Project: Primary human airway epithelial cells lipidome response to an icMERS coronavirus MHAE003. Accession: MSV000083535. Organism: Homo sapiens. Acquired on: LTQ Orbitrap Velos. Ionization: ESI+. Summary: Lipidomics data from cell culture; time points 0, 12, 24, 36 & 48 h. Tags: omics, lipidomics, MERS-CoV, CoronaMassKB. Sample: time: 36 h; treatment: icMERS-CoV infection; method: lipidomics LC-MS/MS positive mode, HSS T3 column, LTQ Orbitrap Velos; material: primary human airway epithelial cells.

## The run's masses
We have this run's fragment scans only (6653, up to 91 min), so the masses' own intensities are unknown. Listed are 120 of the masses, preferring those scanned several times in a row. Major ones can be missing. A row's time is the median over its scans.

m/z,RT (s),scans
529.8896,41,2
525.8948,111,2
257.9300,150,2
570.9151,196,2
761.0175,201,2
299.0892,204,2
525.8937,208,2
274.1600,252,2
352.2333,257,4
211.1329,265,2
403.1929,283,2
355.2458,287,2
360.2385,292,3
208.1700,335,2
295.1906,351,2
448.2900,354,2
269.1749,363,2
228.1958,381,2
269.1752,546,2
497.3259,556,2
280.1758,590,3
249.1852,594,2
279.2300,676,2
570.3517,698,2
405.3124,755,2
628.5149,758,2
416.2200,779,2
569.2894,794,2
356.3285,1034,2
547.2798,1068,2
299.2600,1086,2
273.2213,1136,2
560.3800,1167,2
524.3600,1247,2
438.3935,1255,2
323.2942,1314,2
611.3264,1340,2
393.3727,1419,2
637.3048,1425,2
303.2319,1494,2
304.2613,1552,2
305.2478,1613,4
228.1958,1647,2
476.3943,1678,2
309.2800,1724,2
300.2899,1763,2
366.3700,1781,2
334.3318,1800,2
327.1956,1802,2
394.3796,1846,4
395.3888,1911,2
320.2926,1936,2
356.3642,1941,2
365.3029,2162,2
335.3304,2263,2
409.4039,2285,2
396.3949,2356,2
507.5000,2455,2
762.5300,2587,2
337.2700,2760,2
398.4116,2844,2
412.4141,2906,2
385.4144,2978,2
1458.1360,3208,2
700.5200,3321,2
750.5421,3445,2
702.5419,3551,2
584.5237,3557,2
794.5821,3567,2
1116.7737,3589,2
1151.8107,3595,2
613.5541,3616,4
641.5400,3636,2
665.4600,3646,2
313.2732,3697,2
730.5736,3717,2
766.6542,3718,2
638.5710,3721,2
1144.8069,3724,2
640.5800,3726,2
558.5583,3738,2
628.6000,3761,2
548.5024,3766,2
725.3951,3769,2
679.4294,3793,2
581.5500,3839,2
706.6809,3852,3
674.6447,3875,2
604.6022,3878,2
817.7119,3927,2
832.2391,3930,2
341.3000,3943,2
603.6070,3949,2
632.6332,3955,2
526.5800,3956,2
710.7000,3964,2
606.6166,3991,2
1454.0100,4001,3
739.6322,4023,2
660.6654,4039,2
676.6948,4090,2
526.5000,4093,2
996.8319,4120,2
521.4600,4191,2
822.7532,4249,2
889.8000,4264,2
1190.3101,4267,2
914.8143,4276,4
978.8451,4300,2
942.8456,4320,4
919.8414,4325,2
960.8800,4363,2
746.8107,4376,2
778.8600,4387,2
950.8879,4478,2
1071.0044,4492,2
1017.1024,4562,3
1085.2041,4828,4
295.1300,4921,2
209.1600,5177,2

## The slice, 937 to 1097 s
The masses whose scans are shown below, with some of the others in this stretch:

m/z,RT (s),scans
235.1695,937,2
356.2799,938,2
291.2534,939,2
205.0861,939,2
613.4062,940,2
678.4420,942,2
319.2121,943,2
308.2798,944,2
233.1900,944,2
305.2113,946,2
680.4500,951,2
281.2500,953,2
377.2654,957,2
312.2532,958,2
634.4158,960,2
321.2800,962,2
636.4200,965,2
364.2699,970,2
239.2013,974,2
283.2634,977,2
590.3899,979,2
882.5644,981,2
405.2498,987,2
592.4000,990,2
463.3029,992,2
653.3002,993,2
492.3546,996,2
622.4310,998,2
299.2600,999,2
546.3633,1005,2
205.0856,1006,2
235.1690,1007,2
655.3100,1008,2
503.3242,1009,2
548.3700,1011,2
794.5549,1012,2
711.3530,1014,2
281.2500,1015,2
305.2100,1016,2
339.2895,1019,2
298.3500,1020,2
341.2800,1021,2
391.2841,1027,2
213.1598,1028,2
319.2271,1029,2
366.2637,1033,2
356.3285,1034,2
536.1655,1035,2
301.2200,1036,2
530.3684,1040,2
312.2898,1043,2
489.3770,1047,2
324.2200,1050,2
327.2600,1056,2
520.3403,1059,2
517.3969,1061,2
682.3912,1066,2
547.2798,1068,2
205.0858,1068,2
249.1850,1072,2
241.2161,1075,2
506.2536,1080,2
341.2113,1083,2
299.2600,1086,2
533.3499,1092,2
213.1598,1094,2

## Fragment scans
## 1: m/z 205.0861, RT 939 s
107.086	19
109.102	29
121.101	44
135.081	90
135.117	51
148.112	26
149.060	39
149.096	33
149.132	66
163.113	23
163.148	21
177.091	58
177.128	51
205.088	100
Ion formula probably C12H13O3+.

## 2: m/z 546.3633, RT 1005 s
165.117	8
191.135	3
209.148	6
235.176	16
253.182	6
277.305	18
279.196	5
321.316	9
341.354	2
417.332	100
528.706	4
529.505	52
The ion is C28H52NO9+. This scan alone may not settle the call.

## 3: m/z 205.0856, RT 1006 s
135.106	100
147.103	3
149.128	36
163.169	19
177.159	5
Ion formula probably C12H13O3+. This scan alone may not settle the call. Some main peaks are unassigned, so the spectrum may be mixed.

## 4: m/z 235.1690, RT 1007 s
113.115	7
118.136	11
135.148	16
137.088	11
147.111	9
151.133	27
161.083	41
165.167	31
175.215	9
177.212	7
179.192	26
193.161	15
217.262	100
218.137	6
The ion is C15H23O2+. This scan alone may not settle the call. Some main peaks are unassigned, so the spectrum may be mixed.

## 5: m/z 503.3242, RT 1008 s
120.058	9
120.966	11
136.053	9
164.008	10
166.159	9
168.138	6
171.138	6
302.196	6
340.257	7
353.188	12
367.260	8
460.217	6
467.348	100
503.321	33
Mass differences fit HCl to 467.348. Small ions: 166.159 C11H20N+. No confident formula. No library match.

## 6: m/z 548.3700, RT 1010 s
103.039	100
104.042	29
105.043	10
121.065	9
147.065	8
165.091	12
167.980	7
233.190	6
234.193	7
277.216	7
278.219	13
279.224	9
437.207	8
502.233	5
Ion formula probably C28H55NO7P+. This scan alone may not settle the call.
Assigned peaks: 277.216 C18H29O2+ | 233.190 C16H25O+ | 165.091 C10H13O2+ | 147.065 C6H11O4+ | 121.065 C8H9O+ | 103.039 C4H7O3+

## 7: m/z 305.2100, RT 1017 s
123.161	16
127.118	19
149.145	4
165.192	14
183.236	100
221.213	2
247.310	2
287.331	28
The ion is C19H29O3+. This scan alone may not settle the call. Some main peaks are unassigned, so the spectrum may be mixed.

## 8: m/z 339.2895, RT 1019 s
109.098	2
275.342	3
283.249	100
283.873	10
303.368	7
Ion formula probably C21H39O3+. This scan alone may not settle the call. Some main peaks are unassigned, so the spectrum may be mixed.

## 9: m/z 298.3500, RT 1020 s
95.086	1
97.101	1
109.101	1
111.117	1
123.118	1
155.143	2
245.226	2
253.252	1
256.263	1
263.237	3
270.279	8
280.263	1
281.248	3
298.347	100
Small ions: 97.101 C7H13+, 95.086 C7H11+. No confident formula. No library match.

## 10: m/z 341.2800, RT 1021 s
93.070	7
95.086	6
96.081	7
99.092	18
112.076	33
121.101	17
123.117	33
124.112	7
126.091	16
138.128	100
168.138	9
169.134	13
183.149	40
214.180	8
Ion formula probably C19H37N2O3+.
Assigned peaks: 214.180 C12H24NO2+ loss of C7H13NO | 183.149 C10H19N2O+ loss of C9H18O2 | 169.134 C9H17N2O+ loss of C10H20O2 | 168.138 C10H18NO+ loss of C9H19NO2 | 138.128 C9H16N+ | 126.091 C7H12NO+ | 124.112 C8H14N+ | 123.117 C9H15+ | 121.101 C9H13+ | 112.076 C6H10NO+ | 99.092 C5H11N2+ | 96.081 C6H10N+ | 95.086 C7H11+ | 93.070 C7H9+

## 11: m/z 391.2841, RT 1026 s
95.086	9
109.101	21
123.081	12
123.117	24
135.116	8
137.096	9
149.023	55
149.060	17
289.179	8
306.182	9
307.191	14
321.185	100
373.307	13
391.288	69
Small ions: 135.116 C10H15+, 123.117 C9H15+, 109.101 C8H13+, 95.086 C7H11+. No confident formula. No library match.

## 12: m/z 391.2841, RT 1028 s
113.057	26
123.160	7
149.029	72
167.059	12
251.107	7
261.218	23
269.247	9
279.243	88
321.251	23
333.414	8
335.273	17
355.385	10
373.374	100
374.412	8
Ion formula probably C24H39O4+. Some main peaks are unassigned, so the spectrum may be mixed.

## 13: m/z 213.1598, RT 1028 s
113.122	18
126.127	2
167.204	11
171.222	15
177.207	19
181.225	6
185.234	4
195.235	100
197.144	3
The ion is C11H21N2O2+. This scan alone may not settle the call. Some main peaks are unassigned, so the spectrum may be mixed.

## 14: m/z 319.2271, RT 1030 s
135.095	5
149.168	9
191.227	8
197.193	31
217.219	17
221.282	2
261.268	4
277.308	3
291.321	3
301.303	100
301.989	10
Ion formula probably C20H31O3+. This scan alone may not settle the call. Some main peaks are unassigned, so the spectrum may be mixed.

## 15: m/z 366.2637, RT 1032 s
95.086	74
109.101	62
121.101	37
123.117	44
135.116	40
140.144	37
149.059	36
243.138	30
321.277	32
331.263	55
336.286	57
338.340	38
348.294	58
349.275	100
Ion formula probably C21H36NO4+.

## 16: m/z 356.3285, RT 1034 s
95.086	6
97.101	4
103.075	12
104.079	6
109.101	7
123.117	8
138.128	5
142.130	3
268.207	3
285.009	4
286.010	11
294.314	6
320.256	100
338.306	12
Small ions: 123.117 C9H15+, 109.101 C8H13+, 95.086 C7H11+. No confident formula. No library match.

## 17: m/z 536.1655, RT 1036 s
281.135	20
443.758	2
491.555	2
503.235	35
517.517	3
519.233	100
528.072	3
Likely siloxane background ion. This scan alone may not settle the call.

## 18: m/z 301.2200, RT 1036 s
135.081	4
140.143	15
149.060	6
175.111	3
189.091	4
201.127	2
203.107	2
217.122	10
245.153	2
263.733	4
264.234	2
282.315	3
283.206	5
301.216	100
No confident formula. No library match.

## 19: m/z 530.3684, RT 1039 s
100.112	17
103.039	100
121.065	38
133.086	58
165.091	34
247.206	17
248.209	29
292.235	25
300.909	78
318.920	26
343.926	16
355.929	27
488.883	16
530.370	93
Ion formula probably C28H52NO8+.
Assigned peaks: 530.370 C28H52NO8+ precursor | 247.206 C17H27O+ | 165.091 C10H13O2+ | 121.065 C8H9O+ | 103.039 C4H7O3+

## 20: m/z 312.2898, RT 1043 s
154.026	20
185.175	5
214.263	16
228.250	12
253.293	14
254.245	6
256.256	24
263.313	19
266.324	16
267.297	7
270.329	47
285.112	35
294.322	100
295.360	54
Ion formula probably C19H38NO2+. Some main peaks are unassigned, so the spectrum may be mixed.

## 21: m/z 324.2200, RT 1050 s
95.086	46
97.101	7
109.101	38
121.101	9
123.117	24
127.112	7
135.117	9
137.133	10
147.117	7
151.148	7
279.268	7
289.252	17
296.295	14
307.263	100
Small ions: 151.148 C11H19+, 147.117 C11H15+, 137.133 C10H17+, 135.117 C10H15+, 123.117 C9H15+, 121.101 C9H13+, 109.101 C8H13+, 97.101 C7H13+, 95.086 C7H11+. No confident formula. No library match.

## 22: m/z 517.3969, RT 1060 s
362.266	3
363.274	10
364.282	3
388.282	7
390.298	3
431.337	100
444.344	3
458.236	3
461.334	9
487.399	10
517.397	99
Candidate ion formulas, none certain: C26H53N4O6+, score 0.15. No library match.

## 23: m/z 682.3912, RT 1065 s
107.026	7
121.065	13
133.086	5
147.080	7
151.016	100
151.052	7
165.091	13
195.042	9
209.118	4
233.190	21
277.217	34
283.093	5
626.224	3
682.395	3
Candidate ion formulas, none certain: C32H61NO12P+, score 0.10. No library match.

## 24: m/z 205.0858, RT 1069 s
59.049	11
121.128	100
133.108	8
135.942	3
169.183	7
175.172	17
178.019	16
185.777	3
The ion is C12H13O3+. This scan alone may not settle the call. Some main peaks are unassigned, so the spectrum may be mixed.

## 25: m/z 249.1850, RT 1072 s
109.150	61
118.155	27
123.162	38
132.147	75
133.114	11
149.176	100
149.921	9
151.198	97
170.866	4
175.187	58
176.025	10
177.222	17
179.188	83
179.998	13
The ion is C16H25O2+. This scan alone may not settle the call. Some main peaks are unassigned, so the spectrum may be mixed.

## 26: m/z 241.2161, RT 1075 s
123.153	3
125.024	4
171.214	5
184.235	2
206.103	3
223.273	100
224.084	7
Likely formula C15H28O2 ([M+H]+, ion C15H29O2+). Some main peaks are unassigned, so the spectrum may be mixed.

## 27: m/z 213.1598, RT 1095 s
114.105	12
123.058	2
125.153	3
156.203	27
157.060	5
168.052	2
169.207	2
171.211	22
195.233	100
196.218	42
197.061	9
The ion is C11H21N2O2+. This scan alone may not settle the call. Some main peaks are unassigned, so the spectrum may be mixed.

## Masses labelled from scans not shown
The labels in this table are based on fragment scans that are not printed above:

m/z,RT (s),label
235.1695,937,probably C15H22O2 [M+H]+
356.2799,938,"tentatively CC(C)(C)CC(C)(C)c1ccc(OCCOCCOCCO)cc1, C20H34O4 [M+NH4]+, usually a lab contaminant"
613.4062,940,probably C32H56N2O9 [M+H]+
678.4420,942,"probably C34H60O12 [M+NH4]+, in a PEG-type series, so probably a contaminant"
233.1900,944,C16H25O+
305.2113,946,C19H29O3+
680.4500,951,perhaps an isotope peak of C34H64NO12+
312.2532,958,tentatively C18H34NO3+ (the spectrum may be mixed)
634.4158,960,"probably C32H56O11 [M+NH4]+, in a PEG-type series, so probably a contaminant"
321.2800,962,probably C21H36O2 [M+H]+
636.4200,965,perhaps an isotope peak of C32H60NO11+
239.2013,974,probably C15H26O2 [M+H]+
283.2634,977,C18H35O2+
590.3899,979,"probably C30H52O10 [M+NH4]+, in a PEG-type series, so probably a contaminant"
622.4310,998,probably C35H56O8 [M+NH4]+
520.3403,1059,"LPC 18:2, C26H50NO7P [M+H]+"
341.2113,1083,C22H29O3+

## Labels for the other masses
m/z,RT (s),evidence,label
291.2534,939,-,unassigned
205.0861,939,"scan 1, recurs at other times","tentatively C12H13O3+ (perhaps background, or a peak's tail)"
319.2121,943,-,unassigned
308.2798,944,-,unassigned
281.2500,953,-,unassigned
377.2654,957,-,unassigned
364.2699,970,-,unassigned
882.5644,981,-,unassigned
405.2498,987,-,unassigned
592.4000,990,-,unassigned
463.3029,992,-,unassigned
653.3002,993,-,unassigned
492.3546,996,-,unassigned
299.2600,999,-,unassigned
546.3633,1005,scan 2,"probably C28H52NO9+, in a PEG-type series, so probably a contaminant"
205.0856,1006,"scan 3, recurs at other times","tentatively C12H13O3+ (the spectrum may be mixed) (perhaps background, or a peak's tail)"
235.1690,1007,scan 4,probably C15H23O2+ (the spectrum may be mixed)
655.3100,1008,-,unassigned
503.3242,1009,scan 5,unassigned
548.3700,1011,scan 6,tentatively C28H55NO7P+
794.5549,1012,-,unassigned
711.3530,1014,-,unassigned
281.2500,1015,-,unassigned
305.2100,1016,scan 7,probably C19H29O3+ (the spectrum may be mixed)
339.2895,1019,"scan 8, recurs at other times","tentatively C21H39O3+ (the spectrum may be mixed) (perhaps background, or a peak's tail)"
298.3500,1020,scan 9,unassigned
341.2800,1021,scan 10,tentatively C19H37N2O3+
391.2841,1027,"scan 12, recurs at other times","tentatively C24H39O4+ (the spectrum may be mixed) (perhaps background, or a peak's tail)"
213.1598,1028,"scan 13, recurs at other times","probably C11H21N2O2+ (the spectrum may be mixed) (perhaps background, or a peak's tail)"
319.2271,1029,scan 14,tentatively C20H31O3+ (the spectrum may be mixed)
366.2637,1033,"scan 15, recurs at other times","tentatively C21H36NO4+ (perhaps background, or a peak's tail)"
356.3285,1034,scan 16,unassigned
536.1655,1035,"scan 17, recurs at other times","probably a siloxane background ion (perhaps background, or a peak's tail)"
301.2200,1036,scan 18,unassigned
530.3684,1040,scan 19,tentatively C28H52NO8+
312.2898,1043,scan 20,tentatively C19H38NO2+ (the spectrum may be mixed)
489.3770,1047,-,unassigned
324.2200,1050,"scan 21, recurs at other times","unassigned (perhaps background, or a peak's tail)"
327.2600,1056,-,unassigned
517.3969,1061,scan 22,unassigned
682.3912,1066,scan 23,unassigned
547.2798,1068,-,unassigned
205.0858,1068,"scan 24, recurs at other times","probably C12H13O3+ (the spectrum may be mixed) (perhaps background, or a peak's tail)"
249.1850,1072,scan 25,probably C16H25O2+ (the spectrum may be mixed)
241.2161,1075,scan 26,probably C15H28O2 [M+H]+ (the spectrum may be mixed)
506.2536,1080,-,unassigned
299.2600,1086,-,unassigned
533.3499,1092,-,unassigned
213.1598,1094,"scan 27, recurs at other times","probably C11H21N2O2+ (the spectrum may be mixed) (perhaps background, or a peak's tail)"